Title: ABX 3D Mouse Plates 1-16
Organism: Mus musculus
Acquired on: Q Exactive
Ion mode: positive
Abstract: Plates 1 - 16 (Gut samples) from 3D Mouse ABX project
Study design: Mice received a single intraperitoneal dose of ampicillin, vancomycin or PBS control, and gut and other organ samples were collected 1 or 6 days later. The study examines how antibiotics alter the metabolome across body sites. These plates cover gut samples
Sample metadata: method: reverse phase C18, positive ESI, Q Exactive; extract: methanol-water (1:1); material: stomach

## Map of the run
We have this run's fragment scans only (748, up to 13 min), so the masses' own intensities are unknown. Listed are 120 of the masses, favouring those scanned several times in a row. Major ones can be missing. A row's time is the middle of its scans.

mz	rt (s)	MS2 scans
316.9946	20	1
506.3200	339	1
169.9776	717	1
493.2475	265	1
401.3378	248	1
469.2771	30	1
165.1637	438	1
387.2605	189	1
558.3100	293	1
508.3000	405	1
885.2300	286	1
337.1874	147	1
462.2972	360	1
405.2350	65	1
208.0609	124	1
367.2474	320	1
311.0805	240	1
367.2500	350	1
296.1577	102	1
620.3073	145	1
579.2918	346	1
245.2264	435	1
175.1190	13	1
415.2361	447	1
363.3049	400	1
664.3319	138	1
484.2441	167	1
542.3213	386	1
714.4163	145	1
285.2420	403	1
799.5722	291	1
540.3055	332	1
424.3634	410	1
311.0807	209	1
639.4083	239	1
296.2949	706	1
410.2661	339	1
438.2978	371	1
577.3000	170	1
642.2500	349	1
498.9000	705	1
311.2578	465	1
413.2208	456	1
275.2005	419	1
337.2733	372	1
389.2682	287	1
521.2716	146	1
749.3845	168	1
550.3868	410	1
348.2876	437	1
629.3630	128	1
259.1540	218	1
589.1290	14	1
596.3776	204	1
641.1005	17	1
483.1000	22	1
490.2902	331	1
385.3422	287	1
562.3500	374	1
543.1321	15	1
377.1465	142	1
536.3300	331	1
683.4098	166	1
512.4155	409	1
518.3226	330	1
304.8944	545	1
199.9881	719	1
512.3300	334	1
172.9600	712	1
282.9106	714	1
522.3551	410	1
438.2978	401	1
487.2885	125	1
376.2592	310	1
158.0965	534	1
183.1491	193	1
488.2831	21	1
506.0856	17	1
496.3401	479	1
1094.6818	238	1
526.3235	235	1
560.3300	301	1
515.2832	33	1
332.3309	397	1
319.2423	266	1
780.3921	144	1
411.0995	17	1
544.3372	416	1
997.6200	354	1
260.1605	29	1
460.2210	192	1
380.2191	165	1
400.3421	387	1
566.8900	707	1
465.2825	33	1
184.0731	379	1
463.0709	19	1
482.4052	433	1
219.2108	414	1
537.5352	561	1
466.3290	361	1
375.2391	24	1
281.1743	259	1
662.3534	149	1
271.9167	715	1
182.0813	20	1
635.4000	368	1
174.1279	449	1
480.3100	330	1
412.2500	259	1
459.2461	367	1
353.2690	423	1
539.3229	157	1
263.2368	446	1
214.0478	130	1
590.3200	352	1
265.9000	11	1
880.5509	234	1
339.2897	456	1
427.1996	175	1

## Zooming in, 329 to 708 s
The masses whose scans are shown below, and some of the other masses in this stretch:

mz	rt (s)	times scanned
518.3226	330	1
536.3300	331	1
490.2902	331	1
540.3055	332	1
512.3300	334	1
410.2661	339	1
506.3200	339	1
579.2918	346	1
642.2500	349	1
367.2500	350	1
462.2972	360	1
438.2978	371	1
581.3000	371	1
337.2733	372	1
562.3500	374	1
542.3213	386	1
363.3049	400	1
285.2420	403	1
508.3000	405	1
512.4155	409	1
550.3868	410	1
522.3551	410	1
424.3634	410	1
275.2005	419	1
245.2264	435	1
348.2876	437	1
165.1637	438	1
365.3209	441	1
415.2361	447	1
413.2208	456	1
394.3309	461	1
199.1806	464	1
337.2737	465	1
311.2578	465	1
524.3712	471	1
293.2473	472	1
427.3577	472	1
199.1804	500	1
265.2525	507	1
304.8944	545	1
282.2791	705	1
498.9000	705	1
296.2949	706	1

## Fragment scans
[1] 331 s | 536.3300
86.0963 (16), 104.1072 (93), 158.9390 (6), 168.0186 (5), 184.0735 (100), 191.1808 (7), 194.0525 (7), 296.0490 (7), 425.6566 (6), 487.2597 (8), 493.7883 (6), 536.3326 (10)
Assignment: Fragments with one fitting formula: 104.1072 C5H14NO+, 86.0963 C5H12N+.

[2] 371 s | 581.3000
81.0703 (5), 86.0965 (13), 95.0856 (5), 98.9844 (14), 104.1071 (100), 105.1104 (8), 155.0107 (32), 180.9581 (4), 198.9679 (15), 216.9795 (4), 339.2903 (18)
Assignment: Fragments with one fitting formula: 104.1071 C5H14NO+, 95.0856 C7H11+, 86.0965 C5H12N+.

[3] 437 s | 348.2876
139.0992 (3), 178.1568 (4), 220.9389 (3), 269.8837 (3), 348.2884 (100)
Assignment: Ion formula probably C20H39NNaO2+.
Assigned peaks: 348.2884 = C20H39NNaO2+ precursor; 178.1568 = C10H21NNa+

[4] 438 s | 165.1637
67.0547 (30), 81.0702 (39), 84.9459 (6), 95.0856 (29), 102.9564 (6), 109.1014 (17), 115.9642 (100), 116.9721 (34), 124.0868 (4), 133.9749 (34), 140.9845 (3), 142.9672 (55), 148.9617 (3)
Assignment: Composition C12H21+; not identified further. Much of the strong signal is not assigned to this ion.

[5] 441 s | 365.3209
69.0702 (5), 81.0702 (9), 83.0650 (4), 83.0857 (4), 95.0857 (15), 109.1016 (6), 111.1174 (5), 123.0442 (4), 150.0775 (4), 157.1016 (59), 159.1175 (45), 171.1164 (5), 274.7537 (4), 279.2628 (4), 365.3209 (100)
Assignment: Ion formula probably C27H41+.
Assigned peaks: 365.3209 = C27H41+ precursor; 171.1164 = C13H15+; 159.1175 = C12H15+; 157.1016 = C12H13+; 111.1174 = C8H15+; 109.1016 = C8H13+; 95.0857 = C7H11+; 83.0857 = C6H11+; 81.0702 = C6H9+; 69.0702 = C5H9+

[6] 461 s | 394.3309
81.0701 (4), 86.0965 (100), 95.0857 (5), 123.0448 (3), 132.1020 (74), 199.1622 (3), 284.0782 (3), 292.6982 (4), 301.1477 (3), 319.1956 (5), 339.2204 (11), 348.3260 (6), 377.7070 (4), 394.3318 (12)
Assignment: [M+H]+ of FA 18:2 amide of leucine, C24H43NO3; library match, given at the level the spectrum supports.
Assigned peaks: 394.3318 = C24H44NO3+ precursor; 348.3260 = C23H42NO+ loss of CH2O2; 132.1020 = C6H14NO2+; 95.0857 = C7H11+; 86.0965 = C5H12N+; 81.0701 = C6H9+

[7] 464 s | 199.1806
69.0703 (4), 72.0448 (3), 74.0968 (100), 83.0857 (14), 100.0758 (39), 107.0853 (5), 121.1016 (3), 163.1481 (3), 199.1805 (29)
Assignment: Ion C11H23N2O+, likely [M+H]+ of C11H22N2O; structure open. Class: Organic carbonic acids and derivatives.
Assigned peaks: 199.1805 = C11H23N2O+ precursor; 107.0853 = C8H11+; 100.0758 = C5H10NO+ loss of C6H13N; 83.0857 = C6H11+; 74.0968 = C4H12N+; 69.0703 = C5H9+
Chance of each structure for C11H22N2O [M+H]+: 3-cyclohexyl-1,1-diethylurea, CCN(CC)C(=O)NC1CCCCC1, p=0.20; other, p=0.80

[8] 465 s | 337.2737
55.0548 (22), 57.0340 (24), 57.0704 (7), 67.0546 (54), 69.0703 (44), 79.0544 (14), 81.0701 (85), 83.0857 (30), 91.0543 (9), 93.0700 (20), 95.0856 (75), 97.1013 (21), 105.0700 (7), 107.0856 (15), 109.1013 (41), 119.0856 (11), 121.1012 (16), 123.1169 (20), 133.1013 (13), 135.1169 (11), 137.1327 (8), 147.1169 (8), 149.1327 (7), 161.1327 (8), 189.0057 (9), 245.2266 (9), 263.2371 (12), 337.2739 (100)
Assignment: Composition C21H37O3+; not identified further.
Assigned peaks: 337.2739 = C21H37O3+ precursor; 263.2371 = C18H31O+ loss of C3H6O2; 245.2266 = C18H29+ loss of C3H8O3; 161.1327 = C12H17+; 149.1327 = C11H17+; 147.1169 = C11H15+; 137.1327 = C10H17+; 135.1169 = C10H15+; 133.1013 = C10H13+; 123.1169 = C9H15+; 121.1012 = C9H13+; 119.0856 = C9H11+; 109.1013 = C8H13+; 107.0856 = C8H11+; 105.0700 = C8H9+; 97.1013 = C7H13+; 95.0856 = C7H11+; 93.0700 = C7H9+; 91.0543 = C7H7+; 83.0857 = C6H11+; 81.0701 = C6H9+; 79.0544 = C6H7+; 69.0703 = C5H9+; 67.0546 = C5H7+; 57.0704 = C4H9+; 57.0340 = C3H5O+; 55.0548 = C4H7+

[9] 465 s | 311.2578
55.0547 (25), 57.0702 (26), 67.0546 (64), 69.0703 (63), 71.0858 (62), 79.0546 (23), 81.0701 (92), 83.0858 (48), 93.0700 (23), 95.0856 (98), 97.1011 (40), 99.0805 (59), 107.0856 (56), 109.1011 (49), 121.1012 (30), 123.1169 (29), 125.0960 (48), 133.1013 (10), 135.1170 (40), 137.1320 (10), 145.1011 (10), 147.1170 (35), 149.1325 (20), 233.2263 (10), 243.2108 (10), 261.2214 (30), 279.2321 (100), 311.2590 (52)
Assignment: Composition C19H35O3+; not identified further.
Assigned peaks: 311.2590 = C19H35O3+ precursor; 279.2321 = C18H31O2+ loss of CH4O; 261.2214 = C18H29O+; 243.2108 = C18H27+; 233.2263 = C17H29+ loss of C2H6O3; 149.1325 = C11H17+; 147.1170 = C11H15+; 145.1011 = C11H13+; 137.1320 = C10H17+; 135.1170 = C10H15+; 133.1013 = C10H13+; 125.0960 = C8H13O+; 123.1169 = C9H15+; 121.1012 = C9H13+; 109.1011 = C8H13+; 107.0856 = C8H11+; 99.0805 = C6H11O+; 97.1011 = C7H13+; 95.0856 = C7H11+; 93.0700 = C7H9+; 83.0858 = C6H11+; 81.0701 = C6H9+; 79.0546 = C6H7+; 71.0858 = C5H11+; 69.0703 = C5H9+; 67.0546 = C5H7+; 57.0702 = C4H9+; 55.0547 = C4H7+

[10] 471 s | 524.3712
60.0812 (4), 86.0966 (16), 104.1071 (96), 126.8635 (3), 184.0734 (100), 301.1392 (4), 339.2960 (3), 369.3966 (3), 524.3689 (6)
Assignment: [M+H]+ of LPC 18:0, C26H54NO7P (rule-based lipid annotation).
Assigned peaks: 524.3689 = C26H55NO7P+ precursor; 184.0734 = C5H15NO4P+; 104.1071 = C5H14NO+; 86.0966 = C5H12N+

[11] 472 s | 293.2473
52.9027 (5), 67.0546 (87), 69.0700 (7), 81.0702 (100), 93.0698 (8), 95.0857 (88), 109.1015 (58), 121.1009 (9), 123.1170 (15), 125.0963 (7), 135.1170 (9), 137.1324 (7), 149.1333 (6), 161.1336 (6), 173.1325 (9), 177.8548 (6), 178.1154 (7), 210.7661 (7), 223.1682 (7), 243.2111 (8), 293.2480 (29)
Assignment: Composition C19H33O2+; not identified further. Class: Fatty Acyls.
Assigned peaks: 293.2480 = C19H33O2+ precursor; 243.2111 = C18H27+; 161.1336 = C12H17+; 149.1333 = C11H17+; 137.1324 = C10H17+; 135.1170 = C10H15+; 125.0963 = C8H13O+; 123.1170 = C9H15+; 121.1009 = C9H13+; 109.1015 = C8H13+; 95.0857 = C7H11+; 93.0698 = C7H9+; 81.0702 = C6H9+; 69.0700 = C5H9+; 67.0546 = C5H7+

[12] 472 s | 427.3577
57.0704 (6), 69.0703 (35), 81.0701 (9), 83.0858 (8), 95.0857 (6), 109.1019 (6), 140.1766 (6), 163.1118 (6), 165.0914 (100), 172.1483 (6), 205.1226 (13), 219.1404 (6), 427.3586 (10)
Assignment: Composition C29H47O2+; not identified further. Class: Prenol lipids.
Assigned peaks: 427.3586 = C29H47O2+ precursor; 205.1226 = C13H17O2+; 165.0914 = C10H13O2+; 163.1118 = C11H15O+; 109.1019 = C8H13+; 95.0857 = C7H11+; 83.0858 = C6H11+; 81.0701 = C6H9+; 69.0703 = C5H9+; 57.0704 = C4H9+

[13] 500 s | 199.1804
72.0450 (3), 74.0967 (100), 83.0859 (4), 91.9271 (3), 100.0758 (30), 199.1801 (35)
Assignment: Ion C11H23N2O+, likely [M+H]+ of C11H22N2O; structure open. Class: Organic carbonic acids and derivatives.
Assigned peaks: 199.1801 = C11H23N2O+ precursor; 100.0758 = C5H10NO+ loss of C6H13N; 83.0859 = C6H11+; 74.0967 = C4H12N+
Chance of each structure for C11H22N2O [M+H]+: 3-cyclohexyl-1,1-diethylurea, CCN(CC)C(=O)NC1CCCCC1, p=0.20; other, p=0.80

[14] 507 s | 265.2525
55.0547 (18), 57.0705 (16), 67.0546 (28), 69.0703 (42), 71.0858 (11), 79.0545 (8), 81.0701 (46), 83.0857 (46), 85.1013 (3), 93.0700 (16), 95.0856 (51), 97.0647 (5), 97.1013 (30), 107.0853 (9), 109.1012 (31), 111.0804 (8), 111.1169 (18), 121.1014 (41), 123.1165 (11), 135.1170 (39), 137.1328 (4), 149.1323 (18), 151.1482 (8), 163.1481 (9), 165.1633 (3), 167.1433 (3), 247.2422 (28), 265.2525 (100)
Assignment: C18H34O2, seen as [M+H-H2O]+: FA 18:1.
Assigned peaks: 265.2525 = C18H33O+ precursor; 247.2422 = C18H31+ loss of H2O; 165.1633 = C12H21+; 163.1481 = C12H19+; 151.1482 = C11H19+; 149.1323 = C11H17+; 137.1328 = C10H17+; 135.1170 = C10H15+; 123.1165 = C9H15+; 121.1014 = C9H13+; 111.1169 = C8H15+; 111.0804 = C7H11O+; 109.1012 = C8H13+; 107.0853 = C8H11+; 97.1013 = C7H13+; 97.0647 = C6H9O+; 95.0856 = C7H11+; 93.0700 = C7H9+; 85.1013 = C6H13+; 83.0857 = C6H11+; 81.0701 = C6H9+; 79.0545 = C6H7+; 71.0858 = C5H11+; 69.0703 = C5H9+; 67.0546 = C5H7+; 57.0705 = C4H9+; 55.0547 = C4H7+

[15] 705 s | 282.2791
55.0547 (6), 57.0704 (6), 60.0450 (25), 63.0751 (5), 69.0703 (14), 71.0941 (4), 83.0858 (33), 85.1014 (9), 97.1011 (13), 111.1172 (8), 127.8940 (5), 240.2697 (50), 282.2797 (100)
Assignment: Composition C18H36NO+; not identified further.
Assigned peaks: 282.2797 = C18H36NO+ precursor; 240.2697 = C16H34N+ loss of C2H2O; 111.1172 = C8H15+; 97.1011 = C7H13+; 85.1014 = C6H13+; 83.0858 = C6H11+; 69.0703 = C5H9+; 60.0450 = C2H6NO+; 57.0704 = C4H9+; 55.0547 = C4H7+

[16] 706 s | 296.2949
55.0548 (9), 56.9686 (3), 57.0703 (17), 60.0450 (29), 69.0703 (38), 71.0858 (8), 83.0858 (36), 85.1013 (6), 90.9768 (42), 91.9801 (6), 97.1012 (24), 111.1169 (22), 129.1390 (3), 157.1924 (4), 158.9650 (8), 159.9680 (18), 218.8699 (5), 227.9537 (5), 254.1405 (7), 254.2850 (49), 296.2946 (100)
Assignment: Composition C19H38NO+; not identified further.
Assigned peaks: 296.2946 = C19H38NO+ precursor; 254.2850 = C17H36N+ loss of C2H2O; 111.1169 = C8H15+; 97.1012 = C7H13+; 85.1013 = C6H13+; 83.0858 = C6H11+; 71.0858 = C5H11+; 69.0703 = C5H9+; 60.0450 = C2H6NO+; 57.0703 = C4H9+; 55.0548 = C4H7+

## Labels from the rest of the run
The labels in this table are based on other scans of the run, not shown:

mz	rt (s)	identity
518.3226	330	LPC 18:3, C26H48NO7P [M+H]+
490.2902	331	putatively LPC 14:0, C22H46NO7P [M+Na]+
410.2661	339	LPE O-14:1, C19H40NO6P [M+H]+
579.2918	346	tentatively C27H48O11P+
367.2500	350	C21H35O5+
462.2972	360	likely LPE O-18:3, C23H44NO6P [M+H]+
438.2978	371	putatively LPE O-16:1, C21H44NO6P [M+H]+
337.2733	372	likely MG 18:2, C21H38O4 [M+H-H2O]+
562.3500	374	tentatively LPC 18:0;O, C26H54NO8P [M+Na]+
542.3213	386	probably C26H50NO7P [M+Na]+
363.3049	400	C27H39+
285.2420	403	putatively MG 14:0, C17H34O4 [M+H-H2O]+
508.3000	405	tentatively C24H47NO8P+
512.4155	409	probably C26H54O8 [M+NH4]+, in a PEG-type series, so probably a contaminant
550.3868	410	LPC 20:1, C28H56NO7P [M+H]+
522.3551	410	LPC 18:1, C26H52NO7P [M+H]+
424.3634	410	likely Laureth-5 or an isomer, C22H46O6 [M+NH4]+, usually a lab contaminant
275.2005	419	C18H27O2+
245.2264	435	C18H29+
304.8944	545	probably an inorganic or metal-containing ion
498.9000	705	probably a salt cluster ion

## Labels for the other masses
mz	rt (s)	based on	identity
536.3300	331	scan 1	no label
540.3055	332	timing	probably [M+Na]+ of the molecule that gives 518.3226 (LPC 18:3)
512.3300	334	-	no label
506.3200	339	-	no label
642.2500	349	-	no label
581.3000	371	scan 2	no label
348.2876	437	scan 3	tentatively C20H39NNaO2+
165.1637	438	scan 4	probably C12H21+ (the spectrum may be mixed)
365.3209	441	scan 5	tentatively C27H41+
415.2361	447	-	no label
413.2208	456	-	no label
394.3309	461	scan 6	putatively FA 18:2 amide of leucine, C24H43NO3 [M+H]+
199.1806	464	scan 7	probably C11H22N2O [M+H]+
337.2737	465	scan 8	C21H37O3+
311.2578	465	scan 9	C19H35O3+
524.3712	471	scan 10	LPC 18:0, C26H54NO7P [M+H]+
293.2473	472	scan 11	C19H33O2+
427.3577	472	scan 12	C29H47O2+
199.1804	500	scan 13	probably C11H22N2O [M+H]+
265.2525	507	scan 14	putatively FA 18:1, C18H34O2 [M+H-H2O]+
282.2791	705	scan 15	C18H36NO+
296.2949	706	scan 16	C19H38NO+

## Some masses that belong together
- At 330 s, 2 masses probably come from one molecule, LPC 18:3 (C26H48NO7P): 518.3226 [M+H]+ and 540.3055 [M+Na]+.